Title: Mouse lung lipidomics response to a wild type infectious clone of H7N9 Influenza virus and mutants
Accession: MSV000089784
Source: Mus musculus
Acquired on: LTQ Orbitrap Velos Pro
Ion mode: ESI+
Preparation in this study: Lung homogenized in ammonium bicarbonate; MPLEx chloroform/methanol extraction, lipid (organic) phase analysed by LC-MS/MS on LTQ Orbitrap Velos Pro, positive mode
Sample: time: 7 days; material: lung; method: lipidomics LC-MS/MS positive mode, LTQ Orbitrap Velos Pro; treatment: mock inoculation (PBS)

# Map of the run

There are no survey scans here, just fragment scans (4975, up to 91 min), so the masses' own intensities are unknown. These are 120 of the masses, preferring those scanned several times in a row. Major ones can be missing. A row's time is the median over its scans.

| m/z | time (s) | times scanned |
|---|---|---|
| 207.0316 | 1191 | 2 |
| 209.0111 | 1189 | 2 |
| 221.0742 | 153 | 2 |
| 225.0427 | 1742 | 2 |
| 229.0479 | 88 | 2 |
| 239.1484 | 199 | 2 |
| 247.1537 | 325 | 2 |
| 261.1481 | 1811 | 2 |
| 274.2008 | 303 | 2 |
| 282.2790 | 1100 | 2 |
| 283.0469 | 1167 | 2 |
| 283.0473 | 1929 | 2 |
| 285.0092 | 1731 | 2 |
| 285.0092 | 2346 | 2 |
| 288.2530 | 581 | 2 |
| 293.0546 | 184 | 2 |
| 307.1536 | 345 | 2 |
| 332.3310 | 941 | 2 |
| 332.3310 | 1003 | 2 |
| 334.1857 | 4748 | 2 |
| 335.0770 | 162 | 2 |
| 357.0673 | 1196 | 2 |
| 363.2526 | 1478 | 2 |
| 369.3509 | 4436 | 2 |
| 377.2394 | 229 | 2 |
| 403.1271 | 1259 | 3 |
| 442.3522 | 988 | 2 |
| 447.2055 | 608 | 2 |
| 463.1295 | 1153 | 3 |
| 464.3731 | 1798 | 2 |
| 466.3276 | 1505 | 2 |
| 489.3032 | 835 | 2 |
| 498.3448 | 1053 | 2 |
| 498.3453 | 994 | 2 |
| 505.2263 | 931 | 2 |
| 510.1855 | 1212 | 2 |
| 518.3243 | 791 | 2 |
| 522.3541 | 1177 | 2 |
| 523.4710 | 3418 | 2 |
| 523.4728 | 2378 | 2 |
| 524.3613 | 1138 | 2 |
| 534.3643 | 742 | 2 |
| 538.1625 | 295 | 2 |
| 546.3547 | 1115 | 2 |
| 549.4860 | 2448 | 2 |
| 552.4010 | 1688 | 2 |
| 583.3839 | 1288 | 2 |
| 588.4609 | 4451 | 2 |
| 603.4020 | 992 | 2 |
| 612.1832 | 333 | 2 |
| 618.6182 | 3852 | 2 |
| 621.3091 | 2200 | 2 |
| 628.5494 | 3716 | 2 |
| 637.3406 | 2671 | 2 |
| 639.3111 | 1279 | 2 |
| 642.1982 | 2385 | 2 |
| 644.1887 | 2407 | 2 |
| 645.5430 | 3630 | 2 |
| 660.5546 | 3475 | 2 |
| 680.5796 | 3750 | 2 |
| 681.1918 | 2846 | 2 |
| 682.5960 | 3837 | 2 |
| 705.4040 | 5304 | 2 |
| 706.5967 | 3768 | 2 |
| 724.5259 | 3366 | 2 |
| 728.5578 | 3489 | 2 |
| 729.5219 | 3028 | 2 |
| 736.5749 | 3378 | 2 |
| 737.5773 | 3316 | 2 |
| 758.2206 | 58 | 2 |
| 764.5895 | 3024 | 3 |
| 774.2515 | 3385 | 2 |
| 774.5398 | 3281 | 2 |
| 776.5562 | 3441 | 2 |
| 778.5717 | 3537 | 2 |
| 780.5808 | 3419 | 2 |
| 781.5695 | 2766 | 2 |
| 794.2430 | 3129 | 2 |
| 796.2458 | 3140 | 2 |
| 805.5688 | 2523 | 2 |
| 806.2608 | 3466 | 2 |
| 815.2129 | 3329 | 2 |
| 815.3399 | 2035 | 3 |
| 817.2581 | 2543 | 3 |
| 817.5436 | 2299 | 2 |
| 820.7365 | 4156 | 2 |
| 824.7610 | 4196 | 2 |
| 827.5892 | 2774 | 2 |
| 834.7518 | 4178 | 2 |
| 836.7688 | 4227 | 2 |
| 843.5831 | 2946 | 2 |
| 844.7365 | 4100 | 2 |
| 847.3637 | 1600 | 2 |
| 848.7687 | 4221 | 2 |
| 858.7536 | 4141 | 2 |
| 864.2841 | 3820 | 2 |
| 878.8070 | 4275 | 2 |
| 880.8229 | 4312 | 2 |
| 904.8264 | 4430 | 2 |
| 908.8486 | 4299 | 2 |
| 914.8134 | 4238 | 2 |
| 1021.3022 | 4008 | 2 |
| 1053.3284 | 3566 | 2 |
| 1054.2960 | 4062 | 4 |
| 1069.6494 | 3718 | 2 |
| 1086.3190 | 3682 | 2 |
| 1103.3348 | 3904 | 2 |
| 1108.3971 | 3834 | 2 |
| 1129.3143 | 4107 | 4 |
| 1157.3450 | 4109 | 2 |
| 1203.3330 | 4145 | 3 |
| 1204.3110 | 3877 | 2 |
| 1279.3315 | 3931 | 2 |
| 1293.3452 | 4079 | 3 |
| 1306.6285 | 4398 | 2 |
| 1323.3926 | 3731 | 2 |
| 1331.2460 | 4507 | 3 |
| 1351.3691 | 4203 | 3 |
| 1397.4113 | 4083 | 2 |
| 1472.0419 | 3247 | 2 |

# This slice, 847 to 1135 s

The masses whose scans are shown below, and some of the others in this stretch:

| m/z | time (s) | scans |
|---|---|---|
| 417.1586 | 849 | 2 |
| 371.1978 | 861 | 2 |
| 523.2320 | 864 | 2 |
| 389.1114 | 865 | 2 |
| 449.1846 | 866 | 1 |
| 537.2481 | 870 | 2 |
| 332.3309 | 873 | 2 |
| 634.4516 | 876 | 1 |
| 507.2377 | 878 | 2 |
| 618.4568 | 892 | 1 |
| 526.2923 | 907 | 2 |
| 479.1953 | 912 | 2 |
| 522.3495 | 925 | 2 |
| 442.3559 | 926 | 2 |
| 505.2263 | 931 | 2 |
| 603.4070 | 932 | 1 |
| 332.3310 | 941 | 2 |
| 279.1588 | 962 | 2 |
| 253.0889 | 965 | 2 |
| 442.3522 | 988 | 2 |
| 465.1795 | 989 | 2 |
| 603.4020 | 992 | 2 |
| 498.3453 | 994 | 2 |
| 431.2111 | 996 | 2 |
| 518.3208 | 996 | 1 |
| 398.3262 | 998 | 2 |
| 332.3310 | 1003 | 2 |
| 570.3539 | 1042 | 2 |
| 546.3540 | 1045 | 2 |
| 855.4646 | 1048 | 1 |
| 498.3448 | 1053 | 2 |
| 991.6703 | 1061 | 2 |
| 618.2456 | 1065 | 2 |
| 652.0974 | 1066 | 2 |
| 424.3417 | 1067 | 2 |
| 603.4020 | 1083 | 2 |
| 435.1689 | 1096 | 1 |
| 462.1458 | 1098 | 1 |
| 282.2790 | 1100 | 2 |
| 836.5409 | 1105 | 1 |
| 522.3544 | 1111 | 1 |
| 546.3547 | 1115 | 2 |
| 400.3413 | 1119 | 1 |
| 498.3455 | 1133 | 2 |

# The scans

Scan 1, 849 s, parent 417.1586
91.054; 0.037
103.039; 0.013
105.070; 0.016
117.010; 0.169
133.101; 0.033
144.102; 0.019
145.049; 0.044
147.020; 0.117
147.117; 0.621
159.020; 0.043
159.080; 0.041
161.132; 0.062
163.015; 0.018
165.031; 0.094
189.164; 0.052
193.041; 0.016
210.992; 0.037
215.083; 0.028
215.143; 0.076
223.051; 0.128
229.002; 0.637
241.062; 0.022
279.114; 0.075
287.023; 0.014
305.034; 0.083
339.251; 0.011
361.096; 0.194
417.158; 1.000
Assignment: [M+H]+ of C19H30O6P2; a weak lead is CC(C)(C)c1ccc(OP2OCC3(COP(O)OC3)CO2)c(C(C)(C)C)c1 or something close to it. Estimated probability 0.51.
Candidates for C19H30O6P2 [M+H]+, with the chance of each:
- CC(C)(C)c1ccc(OP2OCC3(COP(O)OC3)CO2)c(C(C)(C)C)c1: 0.35
- none of these: 0.65
Peaks:
- 417.158 precursor
- 361.096 C15H23O6P2+ (loss of C4H8)
- 305.034 C11H15O6P2+ (loss of C8H16)
- 279.114 C15H20O3P+ (loss of C4H11O3P)
- 229.002 C5H11O6P2+ (loss of C14H20)
- 223.051 C11H12O3P+ (loss of C8H19O3P)
- 215.143 C15H19O+
- 215.083 C10H16O3P+
- 210.992 C5H9O5P2+
- 189.164 C14H21+
- 161.132 C12H17+
- 159.080 C11H11O+
- 159.020 C6H8O3P+
- 147.117 C11H15+
- 147.020 C5H8O3P+
- 133.101 C10H13+
- 91.054 C7H7+

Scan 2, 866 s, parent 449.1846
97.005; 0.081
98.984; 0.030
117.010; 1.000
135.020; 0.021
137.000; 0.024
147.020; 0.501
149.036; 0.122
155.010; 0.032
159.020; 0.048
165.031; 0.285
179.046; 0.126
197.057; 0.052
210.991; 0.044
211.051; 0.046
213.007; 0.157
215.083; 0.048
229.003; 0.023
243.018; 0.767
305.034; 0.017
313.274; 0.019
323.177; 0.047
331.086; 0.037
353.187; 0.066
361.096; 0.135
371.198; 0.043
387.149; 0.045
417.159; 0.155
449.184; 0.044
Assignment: Tentative composition C20H35O7P2+. Estimated probability 0.58.
Peaks:
- 449.184 precursor
- 417.159 C19H31O6P2+ (loss of CH4O)
- 387.149 C18H29O5P2+ (loss of C2H6O2)
- 361.096 C15H23O6P2+ (loss of C5H12O)
- 353.187 C19H30O4P+ (loss of CH5O3P)
- 323.177 C18H28O3P+ (loss of C2H7O4P)
- 243.018 C6H13O6P2+
- 215.083 C10H16O3P+
- 213.007 C5H11O5P2+
- 211.051 C10H12O3P+
- 210.991 C5H9O5P2+
- 179.046 C6H12O4P+
- 165.031 C5H10O4P+
- 159.020 C6H8O3P+
- 149.036 C5H10O3P+
- 147.020 C5H8O3P+
- 97.005 CH6O3P+

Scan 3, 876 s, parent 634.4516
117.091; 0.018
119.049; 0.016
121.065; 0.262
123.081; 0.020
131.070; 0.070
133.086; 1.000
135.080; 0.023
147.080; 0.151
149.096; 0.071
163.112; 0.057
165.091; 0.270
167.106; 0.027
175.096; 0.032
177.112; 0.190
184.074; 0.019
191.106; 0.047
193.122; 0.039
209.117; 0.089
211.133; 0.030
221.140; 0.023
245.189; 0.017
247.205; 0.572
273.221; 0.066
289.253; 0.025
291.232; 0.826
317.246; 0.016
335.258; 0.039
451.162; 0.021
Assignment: Nonoxynol-9, CCCCCCCCCc1ccc(OCCOCCOCCOCCOCCOCCOCCOCCOCCO)cc1 or a close isomer (C33H60O10, [M+NH4]+). Estimated probability 0.96.
Candidates for C33H60O10 [M+NH4]+, with the chance of each:
- Nonoxynol-9, CCCCCCCCCc1ccc(OCCOCCOCCOCCOCCOCCOCCOCCOCCO)cc1: 0.27
- CCC(C)CCC(CC)c1ccc(OCCOCCOCCOCCOCCOCCOCCOCCOCCO)cc1: 0.07
- CCC(C)CC(C)(CC)c1ccc(OCCOCCOCCOCCOCCOCCOCCOCCOCCO)cc1: 0.06
- CCCCCCC(C)(C)c1ccc(OCCOCCOCCOCCOCCOCCOCCOCCOCCO)cc1: 0.05
- none of these: 0.55
Peaks:
- 291.232 C19H31O2+
- 273.221 C19H29O+
- 247.205 C17H27O+
- 209.117 C12H17O3+
- 191.106 C12H15O2+
- 177.112 C8H17O4+
- 165.091 C10H13O2+
- 163.112 C11H15O+
- 149.096 C10H13O+
- 147.080 C10H11O+
- 133.086 C6H13O3+
- 131.070 C6H11O3+
- 121.065 C8H9O+

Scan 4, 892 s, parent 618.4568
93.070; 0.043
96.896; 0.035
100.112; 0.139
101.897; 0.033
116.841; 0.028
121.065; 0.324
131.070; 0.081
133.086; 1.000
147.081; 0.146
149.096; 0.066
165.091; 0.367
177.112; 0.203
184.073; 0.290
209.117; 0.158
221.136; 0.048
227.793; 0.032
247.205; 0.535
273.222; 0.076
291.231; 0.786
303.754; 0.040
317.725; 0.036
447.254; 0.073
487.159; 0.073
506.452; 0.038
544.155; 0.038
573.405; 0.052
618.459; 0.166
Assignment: Tentative formulas, best first: C33H64NO9+ 0.72. Under C33H64NO9+: assigned ions: 291.231 C19H31O2+, 273.222 C19H29O+, 247.205 C17H27O+, 209.117 C12H17O3+, 165.091 C10H13O2+, 149.096 C10H13O+, 147.081 C10H11O+, 131.070 C6H11O3+, 121.065 C8H9O+, 93.070 C7H9+. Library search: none.

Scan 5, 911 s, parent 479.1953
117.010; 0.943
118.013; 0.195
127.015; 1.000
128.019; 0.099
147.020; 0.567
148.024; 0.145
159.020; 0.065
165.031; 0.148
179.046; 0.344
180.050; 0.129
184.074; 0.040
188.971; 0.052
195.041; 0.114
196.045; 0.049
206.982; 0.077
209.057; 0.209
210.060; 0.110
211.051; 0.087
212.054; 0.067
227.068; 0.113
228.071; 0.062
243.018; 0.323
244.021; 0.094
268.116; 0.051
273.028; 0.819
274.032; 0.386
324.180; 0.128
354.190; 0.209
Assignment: Ion C21H37O8P2+, likely [M+H]+ of C21H36O8P2; structure open. A better scan would help confirm this. Estimated probability 0.75.
Candidates for C21H36O8P2 [M+H]+, with the chance of each:
- COP(=O)(OC)OCC1(CO)COP(Oc2ccc(C(C)(C)C)cc2C(C)(C)C)OC1 (in silico): 0.10
- none of these: 0.90
Peaks:
- 273.028 C7H15O7P2+
- 243.018 C6H13O6P2+
- 211.051 C10H12O3P+
- 209.057 C7H14O5P+
- 206.982 C2H9O7P2+
- 195.041 C6H12O5P+
- 188.971 C2H7O6P2+
- 179.046 C6H12O4P+
- 165.031 C5H10O4P+
- 159.020 C6H8O3P+
- 147.020 C5H8O3P+
- 127.015 C2H8O4P+

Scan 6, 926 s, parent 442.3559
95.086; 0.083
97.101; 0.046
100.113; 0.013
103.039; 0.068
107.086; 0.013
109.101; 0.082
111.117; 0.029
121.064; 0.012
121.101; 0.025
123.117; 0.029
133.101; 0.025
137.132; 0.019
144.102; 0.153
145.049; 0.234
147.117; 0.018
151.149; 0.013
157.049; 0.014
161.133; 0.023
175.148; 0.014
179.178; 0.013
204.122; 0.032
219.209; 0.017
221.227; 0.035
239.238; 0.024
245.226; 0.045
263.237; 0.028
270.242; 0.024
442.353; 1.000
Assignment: Small ions: 161.133 C12H17+, 147.117 C11H15+, 144.102 C7H14NO2+, 137.132 C10H17+, 133.101 C10H13+, 123.117 C9H15+, 121.101 C9H13+, 111.117 C8H15+, 109.101 C8H13+, 107.086 C8H11+, 103.039 C4H7O3+, 100.113 C6H14N+, 97.101 C7H13+, 95.086 C7H11+. No formula scored well. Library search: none.

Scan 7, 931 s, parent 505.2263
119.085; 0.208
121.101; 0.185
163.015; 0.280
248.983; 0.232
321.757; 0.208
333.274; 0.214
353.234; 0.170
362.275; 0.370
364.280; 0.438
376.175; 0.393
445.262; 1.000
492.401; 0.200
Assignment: Small ions: 121.101 C9H13+, 119.085 C9H11+. No formula scored well. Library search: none.

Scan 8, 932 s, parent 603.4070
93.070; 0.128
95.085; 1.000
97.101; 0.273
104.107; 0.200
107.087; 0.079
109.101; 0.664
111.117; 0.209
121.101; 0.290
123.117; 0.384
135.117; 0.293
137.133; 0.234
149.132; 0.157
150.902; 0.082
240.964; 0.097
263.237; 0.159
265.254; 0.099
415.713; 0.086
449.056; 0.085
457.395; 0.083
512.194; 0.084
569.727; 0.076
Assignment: Small ions: 149.132 C11H17+, 137.133 C10H17+, 135.117 C10H15+, 123.117 C9H15+, 121.101 C9H13+, 111.117 C8H15+, 109.101 C8H13+, 104.107 C5H14NO+, 97.101 C7H13+, 95.085 C7H11+, 93.070 C7H9+. Often a marker: 104.107 (choline); isomers are possible. No formula scored well. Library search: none.

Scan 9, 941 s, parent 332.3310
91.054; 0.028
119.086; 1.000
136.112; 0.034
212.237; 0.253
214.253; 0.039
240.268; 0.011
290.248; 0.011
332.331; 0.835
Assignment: [M]+ of C23H42N; a weak lead is dodecyl-[(4-ethylphenyl)methyl]-dimethylazanium, CCCCCCCCCCCC[N+](C)(C)Cc1ccc(CC)cc1 or something close to it. Estimated probability 0.52.
Candidates for C23H42N [M]+, with the chance of each:
- dodecyl-[(4-ethylphenyl)methyl]-dimethylazanium, CCCCCCCCCCCC[N+](C)(C)Cc1ccc(CC)cc1: 0.42
- none of these: 0.58
Peaks:
- 332.331 precursor
- 212.237 C14H30N+ (loss of C9H12)
- 119.086 C9H11+

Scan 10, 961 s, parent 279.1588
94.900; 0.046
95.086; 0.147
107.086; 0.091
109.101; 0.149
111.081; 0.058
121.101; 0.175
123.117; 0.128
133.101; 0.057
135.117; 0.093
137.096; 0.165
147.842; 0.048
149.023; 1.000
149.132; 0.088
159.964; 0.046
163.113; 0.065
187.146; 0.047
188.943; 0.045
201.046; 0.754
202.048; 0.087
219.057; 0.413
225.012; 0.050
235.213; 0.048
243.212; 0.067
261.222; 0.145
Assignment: Ion C16H23O4+, likely [M+H]+ of C16H22O4; structure open. Estimated probability 0.97. Likely class: Benzene and substituted derivatives.
Peaks:
- 163.113 C11H15O+ (loss of C5H8O3)
- 149.132 C11H17+ (loss of C5H6O4)
- 149.023 C8H5O3+ (loss of C8H18O)
- 137.096 C9H13O+ (loss of C7H10O3)
- 135.117 C10H15+ (loss of C6H8O4)
- 133.101 C10H13+ (loss of C6H10O4)
- 123.117 C9H15+ (loss of C7H8O4)
- 121.101 C9H13+ (loss of C7H10O4)
- 111.081 C7H11O+ (loss of C9H12O3)
- 109.101 C8H13+ (loss of C8H10O4)
- 107.086 C8H11+ (loss of C8H12O4)
- 95.086 C7H11+ (loss of C9H12O4)

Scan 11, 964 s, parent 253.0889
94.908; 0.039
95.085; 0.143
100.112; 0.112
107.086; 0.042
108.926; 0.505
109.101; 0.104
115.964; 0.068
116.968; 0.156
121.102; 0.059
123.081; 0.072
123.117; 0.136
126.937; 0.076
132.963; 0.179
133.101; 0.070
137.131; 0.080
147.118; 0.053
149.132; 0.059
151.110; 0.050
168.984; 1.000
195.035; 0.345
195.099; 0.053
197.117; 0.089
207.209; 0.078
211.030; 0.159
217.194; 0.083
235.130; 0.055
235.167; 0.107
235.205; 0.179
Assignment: Small ions: 149.132 C11H17+, 133.101 C10H13+, 123.117 C9H15+, 123.081 C8H11O+, 121.102 C9H13+, 109.101 C8H13+, 95.085 C7H11+. No formula scored well. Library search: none.

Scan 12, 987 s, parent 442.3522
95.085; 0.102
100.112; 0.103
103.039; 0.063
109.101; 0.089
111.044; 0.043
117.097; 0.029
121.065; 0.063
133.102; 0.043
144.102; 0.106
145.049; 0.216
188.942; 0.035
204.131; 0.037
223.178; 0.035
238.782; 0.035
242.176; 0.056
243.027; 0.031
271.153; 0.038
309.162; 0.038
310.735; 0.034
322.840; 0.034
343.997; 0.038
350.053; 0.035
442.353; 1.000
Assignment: Tentative composition C25H48NO5+. Estimated probability 0.56.
Peaks:
- 442.353 precursor
- 271.153 C14H23O5+ (loss of C11H25N)
- 145.049 C6H9O4+
- 144.102 C7H14NO2+
- 133.102 C10H13+
- 121.065 C8H9O+
- 111.044 C6H7O2+
- 109.101 C8H13+
- 103.039 C4H7O3+
- 100.112 C6H14N+
- 95.085 C7H11+

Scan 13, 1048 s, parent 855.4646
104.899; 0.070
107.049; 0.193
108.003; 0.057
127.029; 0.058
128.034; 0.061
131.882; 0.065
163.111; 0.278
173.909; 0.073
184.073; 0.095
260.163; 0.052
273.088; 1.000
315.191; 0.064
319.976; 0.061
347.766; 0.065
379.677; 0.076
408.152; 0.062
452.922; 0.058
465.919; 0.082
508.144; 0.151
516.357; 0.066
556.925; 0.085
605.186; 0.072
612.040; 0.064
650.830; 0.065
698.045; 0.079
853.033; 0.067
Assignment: Small ions: 128.034 C5H6NO3+, 107.049 C7H7O+. No formula scored well. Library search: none.

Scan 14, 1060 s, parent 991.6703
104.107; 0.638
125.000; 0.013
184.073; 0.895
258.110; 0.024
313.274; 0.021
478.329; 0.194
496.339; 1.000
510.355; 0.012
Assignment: Composition C48H101N2O14P2+; not identified further. Estimated probability 0.99. Likely class: Glycerophospholipids.
Peaks:
- 496.339 C24H51NO7P+
- 478.329 C24H49NO6P+
- 184.073 C5H15NO4P+
- 104.107 C5H14NO+

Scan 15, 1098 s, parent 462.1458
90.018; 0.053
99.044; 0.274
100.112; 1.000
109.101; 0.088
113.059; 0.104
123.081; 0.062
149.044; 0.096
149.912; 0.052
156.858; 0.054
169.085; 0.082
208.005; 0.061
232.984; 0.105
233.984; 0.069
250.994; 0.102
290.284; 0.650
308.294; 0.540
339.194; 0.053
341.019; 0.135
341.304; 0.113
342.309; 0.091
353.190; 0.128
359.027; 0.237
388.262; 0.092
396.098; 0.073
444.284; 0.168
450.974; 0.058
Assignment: Small ions: 123.081 C8H11O+, 109.101 C8H13+, 100.112 C6H14N+, 99.044 C5H7O2+. No formula scored well. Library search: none.

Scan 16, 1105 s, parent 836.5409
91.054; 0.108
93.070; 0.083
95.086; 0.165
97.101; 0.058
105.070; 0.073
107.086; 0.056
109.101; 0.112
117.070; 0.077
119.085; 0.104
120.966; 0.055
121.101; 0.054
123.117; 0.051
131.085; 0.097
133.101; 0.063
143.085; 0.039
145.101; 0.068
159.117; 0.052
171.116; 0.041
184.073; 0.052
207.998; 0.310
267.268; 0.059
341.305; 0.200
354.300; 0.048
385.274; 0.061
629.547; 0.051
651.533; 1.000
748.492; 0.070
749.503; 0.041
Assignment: Level 3: PS 40:6 | C46H78NO10P | [M+H]+.
Peaks:
- 748.492 C42H71NO8P+ (loss of C4H8O2)
- 385.274 C25H37O3+
- 354.300 C21H40NO3+
- 341.305 C21H41O3+
- 267.268 C18H35O+
- 171.116 C13H15+
- 159.117 C12H15+
- 145.101 C11H13+
- 133.101 C10H13+
- 131.085 C10H11+
- 123.117 C9H15+
- 121.101 C9H13+
- 119.085 C9H11+
- 117.070 C9H9+
- 109.101 C8H13+
- 107.086 C8H11+
- 105.070 C8H9+
- 97.101 C7H13+
- 95.086 C7H11+
- 93.070 C7H9+
- 91.054 C7H7+

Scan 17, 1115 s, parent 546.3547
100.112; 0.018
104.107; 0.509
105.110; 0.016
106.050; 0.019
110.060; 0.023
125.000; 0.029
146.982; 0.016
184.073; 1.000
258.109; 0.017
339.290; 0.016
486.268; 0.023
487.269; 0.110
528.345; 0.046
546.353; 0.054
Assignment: Fragments are those of a lysophosphatidylcholine. Mass fits LPC 20:3, C28H52NO7P, as [M+H]+.
Peaks:
- 546.353 precursor
- 528.345 C28H51NO6P+ (loss of H2O)
- 184.073 C5H15NO4P+
- 104.107 C5H14NO+

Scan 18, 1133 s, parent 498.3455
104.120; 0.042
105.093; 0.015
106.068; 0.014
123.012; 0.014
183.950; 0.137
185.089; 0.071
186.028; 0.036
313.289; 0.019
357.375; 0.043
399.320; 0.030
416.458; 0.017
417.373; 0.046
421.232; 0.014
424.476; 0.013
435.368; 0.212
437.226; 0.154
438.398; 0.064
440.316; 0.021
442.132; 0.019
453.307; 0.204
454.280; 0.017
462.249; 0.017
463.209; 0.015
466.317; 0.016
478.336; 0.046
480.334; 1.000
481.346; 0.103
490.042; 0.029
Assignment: Tentative composition C24H51NO7P+. The selected precursor is its M+2 isotope peak.

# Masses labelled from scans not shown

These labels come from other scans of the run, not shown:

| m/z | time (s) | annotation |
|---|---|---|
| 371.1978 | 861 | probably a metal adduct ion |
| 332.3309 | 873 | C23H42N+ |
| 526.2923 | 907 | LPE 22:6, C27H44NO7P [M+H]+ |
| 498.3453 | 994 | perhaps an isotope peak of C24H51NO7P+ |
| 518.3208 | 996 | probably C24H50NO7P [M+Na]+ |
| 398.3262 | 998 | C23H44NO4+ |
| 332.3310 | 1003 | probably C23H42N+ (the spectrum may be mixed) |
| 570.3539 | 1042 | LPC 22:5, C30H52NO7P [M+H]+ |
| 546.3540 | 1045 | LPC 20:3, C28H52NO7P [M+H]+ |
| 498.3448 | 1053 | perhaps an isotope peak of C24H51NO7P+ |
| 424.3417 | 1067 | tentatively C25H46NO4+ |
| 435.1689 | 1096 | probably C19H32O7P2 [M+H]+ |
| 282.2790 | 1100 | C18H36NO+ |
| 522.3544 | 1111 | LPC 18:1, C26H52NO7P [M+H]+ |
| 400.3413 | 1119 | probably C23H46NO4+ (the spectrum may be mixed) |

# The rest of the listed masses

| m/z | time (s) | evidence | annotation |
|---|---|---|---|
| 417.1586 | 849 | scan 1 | tentatively CC(C)(C)c1ccc(OP2OCC3(COP(O)OC3)CO2)c(C(C)(C)C)c1 or an isomer, C19H30O6P2 [M+H]+, usually a lab contaminant |
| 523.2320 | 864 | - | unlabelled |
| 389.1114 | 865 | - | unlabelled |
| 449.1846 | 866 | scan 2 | tentatively C20H35O7P2+ |
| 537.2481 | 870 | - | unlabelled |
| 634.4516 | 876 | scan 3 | Nonoxynol-9 or an isomer, C33H60O10 [M+NH4]+, usually a lab contaminant |
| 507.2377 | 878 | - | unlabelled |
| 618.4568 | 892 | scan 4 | unlabelled |
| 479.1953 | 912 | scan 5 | probably C21H36O8P2 [M+H]+ |
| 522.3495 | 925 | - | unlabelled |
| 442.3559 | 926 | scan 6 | unlabelled |
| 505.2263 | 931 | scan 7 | unlabelled |
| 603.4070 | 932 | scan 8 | unlabelled |
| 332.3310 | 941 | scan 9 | tentatively dodecyl-[(4-ethylphenyl)methyl]-dimethylazanium or an isomer, C23H42N [M]+, usually a lab contaminant |
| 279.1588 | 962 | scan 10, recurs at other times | probably C16H22O4 [M+H]+ (perhaps background, or a peak's tail) |
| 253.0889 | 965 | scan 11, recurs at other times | unlabelled (perhaps background, or a peak's tail) |
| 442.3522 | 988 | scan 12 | tentatively C25H48NO5+ |
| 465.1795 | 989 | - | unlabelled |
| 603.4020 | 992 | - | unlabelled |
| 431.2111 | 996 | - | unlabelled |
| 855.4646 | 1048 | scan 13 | unlabelled |
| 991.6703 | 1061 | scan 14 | C48H101N2O14P2+ |
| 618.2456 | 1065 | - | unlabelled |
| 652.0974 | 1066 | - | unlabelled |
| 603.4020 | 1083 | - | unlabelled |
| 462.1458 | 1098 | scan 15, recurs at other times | unlabelled (perhaps background, or a peak's tail) |
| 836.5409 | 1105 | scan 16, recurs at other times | PS 40:6, C46H78NO10P [M+H]+ (perhaps background, or a peak's tail) |
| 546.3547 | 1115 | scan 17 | LPC 20:3, C28H52NO7P [M+H]+ |
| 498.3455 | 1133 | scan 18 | perhaps an isotope peak of C24H51NO7P+ |